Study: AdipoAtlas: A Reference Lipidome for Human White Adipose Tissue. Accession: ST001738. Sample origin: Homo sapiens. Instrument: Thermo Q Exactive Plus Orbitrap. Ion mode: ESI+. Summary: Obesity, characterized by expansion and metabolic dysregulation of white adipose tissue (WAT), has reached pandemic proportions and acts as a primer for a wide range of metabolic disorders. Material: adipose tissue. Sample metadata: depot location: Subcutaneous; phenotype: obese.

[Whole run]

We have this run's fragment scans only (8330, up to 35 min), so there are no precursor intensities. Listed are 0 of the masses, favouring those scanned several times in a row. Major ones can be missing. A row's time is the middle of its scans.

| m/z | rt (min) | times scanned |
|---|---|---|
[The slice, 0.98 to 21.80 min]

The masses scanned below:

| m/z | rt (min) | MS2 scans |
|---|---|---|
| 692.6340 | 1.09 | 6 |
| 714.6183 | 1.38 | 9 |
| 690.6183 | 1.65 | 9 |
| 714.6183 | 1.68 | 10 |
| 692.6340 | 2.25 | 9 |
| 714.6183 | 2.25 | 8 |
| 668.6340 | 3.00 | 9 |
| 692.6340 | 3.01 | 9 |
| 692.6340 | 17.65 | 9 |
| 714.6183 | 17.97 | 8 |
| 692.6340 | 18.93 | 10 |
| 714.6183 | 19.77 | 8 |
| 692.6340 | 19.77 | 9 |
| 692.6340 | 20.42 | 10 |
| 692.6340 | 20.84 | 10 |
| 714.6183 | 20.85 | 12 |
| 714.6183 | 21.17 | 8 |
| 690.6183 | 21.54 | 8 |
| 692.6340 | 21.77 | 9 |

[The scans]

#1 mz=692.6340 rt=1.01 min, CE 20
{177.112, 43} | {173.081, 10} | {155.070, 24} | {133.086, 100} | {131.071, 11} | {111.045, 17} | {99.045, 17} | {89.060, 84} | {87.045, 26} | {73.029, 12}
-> Ion formula probably C47H82NO2+. This scan alone may not settle the call. Some main peaks are unassigned, so the spectrum may be mixed.

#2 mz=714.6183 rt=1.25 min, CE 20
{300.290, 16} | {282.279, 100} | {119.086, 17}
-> Ion formula probably C49H80NO2+. This scan alone may not settle the call. (p = 0.70).
Assigned peaks:
300.290 C18H38NO2+
282.279 C18H36NO+
119.086 C9H11+

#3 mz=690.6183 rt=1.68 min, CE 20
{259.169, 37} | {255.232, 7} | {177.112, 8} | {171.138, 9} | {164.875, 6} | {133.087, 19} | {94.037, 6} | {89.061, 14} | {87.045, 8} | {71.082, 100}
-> Ion formula probably C47H80NO2+. This scan alone may not settle the call. Some main peaks are unassigned, so the spectrum may be mixed.

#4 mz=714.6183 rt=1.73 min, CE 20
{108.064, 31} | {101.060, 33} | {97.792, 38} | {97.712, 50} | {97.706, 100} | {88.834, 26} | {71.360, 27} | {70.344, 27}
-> Ion formula probably C47H81NNaO2+. This ion alone may not settle the call. Some main peaks are unassigned, so the spectrum may be mixed.

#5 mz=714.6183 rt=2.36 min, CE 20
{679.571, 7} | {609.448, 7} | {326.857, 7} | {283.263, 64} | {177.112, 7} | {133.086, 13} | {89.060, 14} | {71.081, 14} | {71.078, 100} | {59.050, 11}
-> Ion formula probably C47H81NNaO2+. This ion alone may not settle the call.

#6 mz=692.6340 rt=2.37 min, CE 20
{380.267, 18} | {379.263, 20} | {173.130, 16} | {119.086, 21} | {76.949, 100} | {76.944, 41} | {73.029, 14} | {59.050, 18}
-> Ion formula probably C47H82NO2+.

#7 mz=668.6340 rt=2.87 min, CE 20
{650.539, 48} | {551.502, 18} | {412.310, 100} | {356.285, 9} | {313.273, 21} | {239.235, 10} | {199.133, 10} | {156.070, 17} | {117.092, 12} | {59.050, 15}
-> Ion formula probably C45H82NO2+. Some main peaks are unassigned, so the spectrum may be mixed.

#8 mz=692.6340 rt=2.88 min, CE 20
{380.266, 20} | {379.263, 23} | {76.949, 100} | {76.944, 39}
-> Ion formula probably C47H82NO2+.

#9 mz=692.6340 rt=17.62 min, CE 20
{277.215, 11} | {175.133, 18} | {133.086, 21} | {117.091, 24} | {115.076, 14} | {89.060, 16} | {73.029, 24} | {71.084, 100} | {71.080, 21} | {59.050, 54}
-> Ion formula probably C47H82NO2+. (p = 0.60).
Structure candidates for C47H78O2 [M+NH4]+, most likely first:
4% CCC=CCC=CCC=CCCCCCCCCC(=O)OC1CCC2(C)C(=CCC3C2CCC2(C)C(C(C)CCC(C)C(C)C)CCC32)C1
3% CCCCCC=CCC=CCC=CCCCCC(=O)OC1CCC2(C)C(=CCC3C2CCC2(C)C(C(C)CCC(CC)C(C)C)CCC32)C1
93% something else
Assigned peaks:
277.215 C18H29O2+
117.091 C6H13O2+
115.076 C6H11O2+
73.029 C3H5O2+
71.084 C5H11+
59.050 C3H7O+

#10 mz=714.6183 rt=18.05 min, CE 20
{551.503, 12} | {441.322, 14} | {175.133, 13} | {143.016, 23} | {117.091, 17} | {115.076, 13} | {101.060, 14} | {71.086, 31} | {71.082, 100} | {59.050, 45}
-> Ion formula probably C47H81NNaO2+. This ion alone may not settle the call. (p = 0.57).
Assigned peaks:
117.091 C6H13O2+
115.076 C6H11O2+
101.060 C5H9O2+
71.086 C5H11+
59.050 C3H7O+

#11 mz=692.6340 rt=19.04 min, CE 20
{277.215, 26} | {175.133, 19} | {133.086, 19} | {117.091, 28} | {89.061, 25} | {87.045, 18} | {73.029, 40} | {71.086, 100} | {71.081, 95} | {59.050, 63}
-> Ion formula probably C47H82NO2+. (p = 0.71).
Assigned peaks:
277.215 C18H29O2+
117.091 C6H13O2+
87.045 C4H7O2+
73.029 C3H5O2+
71.086 C5H11+
59.050 C3H7O+

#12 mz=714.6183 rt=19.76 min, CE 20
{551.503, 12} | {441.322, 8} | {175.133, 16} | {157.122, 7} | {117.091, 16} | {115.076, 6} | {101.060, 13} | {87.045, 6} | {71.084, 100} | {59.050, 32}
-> Ion formula probably C47H81NNaO2+. This ion alone may not settle the call. (p = 0.53).
Assigned peaks:
117.091 C6H13O2+
115.076 C6H11O2+
101.060 C5H9O2+
87.045 C4H7O2+
71.084 C5H11+
59.050 C3H7O+

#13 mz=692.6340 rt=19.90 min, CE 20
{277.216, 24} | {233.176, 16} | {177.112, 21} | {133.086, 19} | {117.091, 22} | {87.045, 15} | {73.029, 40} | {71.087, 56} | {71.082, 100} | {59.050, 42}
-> Ion formula probably C47H82NO2+. (p = 0.71).
Assigned peaks:
277.216 C18H29O2+
117.091 C6H13O2+
87.045 C4H7O2+
73.029 C3H5O2+
71.087 C5H11+
59.050 C3H7O+

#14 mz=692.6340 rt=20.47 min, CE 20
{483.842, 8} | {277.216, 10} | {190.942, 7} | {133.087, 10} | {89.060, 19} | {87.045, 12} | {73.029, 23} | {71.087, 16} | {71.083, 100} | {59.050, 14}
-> Ion formula probably C47H82NO2+. Some main peaks are unassigned, so the spectrum may be mixed.

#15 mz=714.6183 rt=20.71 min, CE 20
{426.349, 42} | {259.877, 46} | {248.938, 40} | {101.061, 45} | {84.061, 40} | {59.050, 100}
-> A weak lead: CE 22:6, C49H76O2, [M+NH4]+. This scan alone may not settle the call. (p = 0.61).
Assigned peaks:
101.061 C5H9O2+
59.050 C3H7O+

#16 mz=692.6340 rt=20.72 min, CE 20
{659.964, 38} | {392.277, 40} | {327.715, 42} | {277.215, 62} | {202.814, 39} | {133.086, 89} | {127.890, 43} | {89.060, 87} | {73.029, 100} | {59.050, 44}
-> Ion formula probably C47H82NO2+. This scan alone may not settle the call.

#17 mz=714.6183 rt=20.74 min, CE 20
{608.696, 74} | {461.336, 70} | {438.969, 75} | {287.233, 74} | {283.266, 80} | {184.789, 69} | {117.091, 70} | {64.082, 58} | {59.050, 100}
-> Ion formula probably C49H80NO2+. This scan alone may not settle the call. Some main peaks are unassigned, so the spectrum may be mixed.

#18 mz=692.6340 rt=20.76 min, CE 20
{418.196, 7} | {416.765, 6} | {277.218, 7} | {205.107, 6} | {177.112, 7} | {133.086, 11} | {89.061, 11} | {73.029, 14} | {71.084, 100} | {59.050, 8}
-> Ion formula probably C47H82NO2+. This scan alone may not settle the call. (p = 0.68).
Assigned peaks:
277.218 C18H29O2+
73.029 C3H5O2+
71.084 C5H11+
59.050 C3H7O+

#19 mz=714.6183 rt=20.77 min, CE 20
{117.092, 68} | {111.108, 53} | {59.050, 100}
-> A weak lead: CE 22:6, C49H76O2, [M+NH4]+. This scan alone may not settle the call. (p = 0.61).
Assigned peaks:
117.092 C6H13O2+
59.050 C3H7O+

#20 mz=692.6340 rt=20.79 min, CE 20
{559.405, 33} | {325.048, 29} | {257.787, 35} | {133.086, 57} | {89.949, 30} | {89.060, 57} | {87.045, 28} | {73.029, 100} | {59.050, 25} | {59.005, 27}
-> Ion formula probably C47H82NO2+. This scan alone may not settle the call.

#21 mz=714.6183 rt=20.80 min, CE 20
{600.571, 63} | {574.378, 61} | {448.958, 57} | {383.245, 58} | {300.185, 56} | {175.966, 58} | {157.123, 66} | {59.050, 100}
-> Ion formula probably C49H80NO2+. This scan alone may not settle the call. (p = 0.74).
Assigned peaks:
600.571 C40H74NO2+
59.050 C3H7O+

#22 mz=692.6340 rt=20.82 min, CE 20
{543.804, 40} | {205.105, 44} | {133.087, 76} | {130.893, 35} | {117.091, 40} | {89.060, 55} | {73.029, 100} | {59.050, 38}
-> Likely formula C47H78O2 ([M+NH4]+, ion C47H82NO2+). (p = 0.70).
Assigned peaks:
117.091 C6H13O2+
73.029 C3H5O2+
59.050 C3H7O+

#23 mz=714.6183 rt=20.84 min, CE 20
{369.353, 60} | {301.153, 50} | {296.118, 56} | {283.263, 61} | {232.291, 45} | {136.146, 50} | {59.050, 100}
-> Ion formula probably C47H81NNaO2+. This ion alone may not settle the call. (p = 0.72).
Assigned peaks:
283.263 C18H35O2+
59.050 C3H7O+

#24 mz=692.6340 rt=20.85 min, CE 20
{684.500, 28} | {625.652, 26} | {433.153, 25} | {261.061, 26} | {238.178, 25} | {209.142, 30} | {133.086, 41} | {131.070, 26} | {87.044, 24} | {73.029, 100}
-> Ion formula probably C47H82NO2+. This scan alone may not settle the call. Some main peaks are unassigned, so the spectrum may be mixed.

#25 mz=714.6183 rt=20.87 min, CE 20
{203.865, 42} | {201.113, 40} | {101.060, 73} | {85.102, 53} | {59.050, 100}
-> Ion formula probably C49H80NO2+. This scan alone may not settle the call. (p = 0.77).
Assigned peaks:
101.060 C5H9O2+
85.102 C6H13+
59.050 C3H7O+

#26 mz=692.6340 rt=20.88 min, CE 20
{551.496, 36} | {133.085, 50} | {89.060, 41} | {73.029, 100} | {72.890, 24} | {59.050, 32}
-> Ion formula probably C47H82NO2+. (p = 0.64).
Structure candidates for C47H78O2 [M+NH4]+, most likely first:
9% CCCCCC=CCC=CCC=CCC=CCCCC(=O)OC1CCC2(C)C(CCC3C2CCC2(C)C(C(C)CCCC(C)C)CCC32)C1
7% CCC=CCC=CCC=CCCCCCCCCC(=O)OC1CCC2(C)C(=CCC3C2CCC2(C)C(C(C)CCC(C)C(C)C)CCC32)C1
5% CCCCCC=CCC=CCC=CCCCCC(=O)OC1CCC2(C)C(=CCC3C2CCC2(C)C(C(C)CCC(CC)C(C)C)CCC32)C1
79% something else
Assigned peaks:
73.029 C3H5O2+
59.050 C3H7O+

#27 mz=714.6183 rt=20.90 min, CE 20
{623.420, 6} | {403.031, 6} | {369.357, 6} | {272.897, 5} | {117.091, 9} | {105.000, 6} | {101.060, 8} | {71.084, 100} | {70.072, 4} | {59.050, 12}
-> A weak lead: CE 22:6, C49H76O2, [M+NH4]+. This scan alone may not settle the call. (p = 0.53).
Assigned peaks:
117.091 C6H13O2+
101.060 C5H9O2+
71.084 C5H11+
59.050 C3H7O+

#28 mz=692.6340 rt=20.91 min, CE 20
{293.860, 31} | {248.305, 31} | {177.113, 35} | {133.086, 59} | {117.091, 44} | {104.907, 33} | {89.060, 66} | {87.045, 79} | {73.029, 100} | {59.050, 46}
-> Likely formula C47H78O2 ([M+NH4]+, ion C47H82NO2+). (p = 0.81). Class: Steroids and steroid derivatives. This scan alone may not settle the call.
Assigned peaks:
117.091 C6H13O2+
87.045 C4H7O2+
73.029 C3H5O2+
59.050 C3H7O+

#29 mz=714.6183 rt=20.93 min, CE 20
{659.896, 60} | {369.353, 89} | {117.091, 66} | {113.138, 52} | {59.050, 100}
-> Ion formula probably C47H81NNaO2+. This ion alone may not settle the call. (p = 0.72).
Assigned peaks:
369.353 C27H45+
117.091 C6H13O2+
59.050 C3H7O+

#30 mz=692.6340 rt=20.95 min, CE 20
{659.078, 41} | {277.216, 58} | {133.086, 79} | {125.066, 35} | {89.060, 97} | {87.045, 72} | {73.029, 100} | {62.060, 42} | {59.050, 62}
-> Ion formula probably C47H82NO2+. This scan alone may not settle the call. (p = 0.80).
Assigned peaks:
277.216 C18H29O2+
87.045 C4H7O2+
73.029 C3H5O2+
59.050 C3H7O+

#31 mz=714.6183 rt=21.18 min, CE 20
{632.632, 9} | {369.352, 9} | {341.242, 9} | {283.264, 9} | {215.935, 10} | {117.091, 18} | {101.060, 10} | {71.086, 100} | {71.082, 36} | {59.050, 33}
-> A weak lead: CE 22:6, C49H76O2, [M+NH4]+. This scan alone may not settle the call. (p = 0.53).
Assigned peaks:
369.352 C27H45+
283.264 C18H35O2+
117.091 C6H13O2+
101.060 C5H9O2+
71.086 C5H11+
59.050 C3H7O+

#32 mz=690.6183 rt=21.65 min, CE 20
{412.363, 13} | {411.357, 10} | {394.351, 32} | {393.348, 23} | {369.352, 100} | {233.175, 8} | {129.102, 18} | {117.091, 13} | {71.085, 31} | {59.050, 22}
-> Probably CE 20:4, C47H76O2, as [M+NH4]+. (p = 0.89).
Assigned peaks:
393.348 C29H45+
369.352 C27H45+
117.091 C6H13O2+
71.085 C5H11+
59.050 C3H7O+

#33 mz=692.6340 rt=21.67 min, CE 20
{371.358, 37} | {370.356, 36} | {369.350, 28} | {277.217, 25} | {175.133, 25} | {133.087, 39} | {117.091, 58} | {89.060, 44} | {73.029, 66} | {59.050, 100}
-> Ion formula probably C47H82NO2+. This scan alone may not settle the call. (p = 0.78).
Assigned peaks:
369.350 C27H45+
277.217 C18H29O2+
117.091 C6H13O2+
73.029 C3H5O2+
59.050 C3H7O+

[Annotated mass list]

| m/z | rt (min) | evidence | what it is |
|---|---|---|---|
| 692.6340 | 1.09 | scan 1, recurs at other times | tentatively C47H82NO2+ (the spectrum may be mixed) (perhaps background, or a peak's tail) |
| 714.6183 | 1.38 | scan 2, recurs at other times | tentatively C49H80NO2+ (perhaps background, or a peak's tail) |
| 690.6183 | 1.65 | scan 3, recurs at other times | tentatively C47H80NO2+ (the spectrum may be mixed) (perhaps background, or a peak's tail) |
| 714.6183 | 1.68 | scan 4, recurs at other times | tentatively C47H81NNaO2+ (the spectrum may be mixed) (perhaps background, or a peak's tail) |
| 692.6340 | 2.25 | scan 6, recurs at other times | tentatively C47H82NO2+ (perhaps background, or a peak's tail) |
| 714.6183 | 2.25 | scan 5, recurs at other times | tentatively C47H81NNaO2+ (perhaps background, or a peak's tail) |
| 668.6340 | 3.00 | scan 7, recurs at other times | tentatively C45H82NO2+ (the spectrum may be mixed) (perhaps background, or a peak's tail) |
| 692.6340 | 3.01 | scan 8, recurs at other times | tentatively C47H82NO2+ (perhaps background, or a peak's tail) |
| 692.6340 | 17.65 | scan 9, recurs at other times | tentatively C47H82NO2+ (perhaps background, or a peak's tail) |
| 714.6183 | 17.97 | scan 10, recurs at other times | tentatively C47H81NNaO2+ (perhaps background, or a peak's tail) |
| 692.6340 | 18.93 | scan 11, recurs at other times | tentatively C47H82NO2+ (perhaps background, or a peak's tail) |
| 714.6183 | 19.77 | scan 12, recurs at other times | tentatively C47H81NNaO2+ (perhaps background, or a peak's tail) |
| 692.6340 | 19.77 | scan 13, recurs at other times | tentatively C47H82NO2+ (perhaps background, or a peak's tail) |
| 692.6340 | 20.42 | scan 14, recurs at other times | tentatively C47H82NO2+ (the spectrum may be mixed) (perhaps background, or a peak's tail) |
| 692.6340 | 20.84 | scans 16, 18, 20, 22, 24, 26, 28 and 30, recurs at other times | probably C47H78O2 [M+NH4]+ (perhaps background, or a peak's tail) |
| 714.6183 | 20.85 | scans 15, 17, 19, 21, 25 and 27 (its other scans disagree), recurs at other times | tentatively CE 22:6, C49H76O2 [M+NH4]+ (perhaps background, or a peak's tail) |
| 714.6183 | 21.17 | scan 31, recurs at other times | tentatively CE 22:6, C49H76O2 [M+NH4]+ (perhaps background, or a peak's tail) |
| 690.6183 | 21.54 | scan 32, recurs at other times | likely CE 20:4, C47H76O2 [M+NH4]+ (perhaps background, or a peak's tail) |
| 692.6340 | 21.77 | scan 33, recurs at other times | tentatively C47H82NO2+ (perhaps background, or a peak's tail) |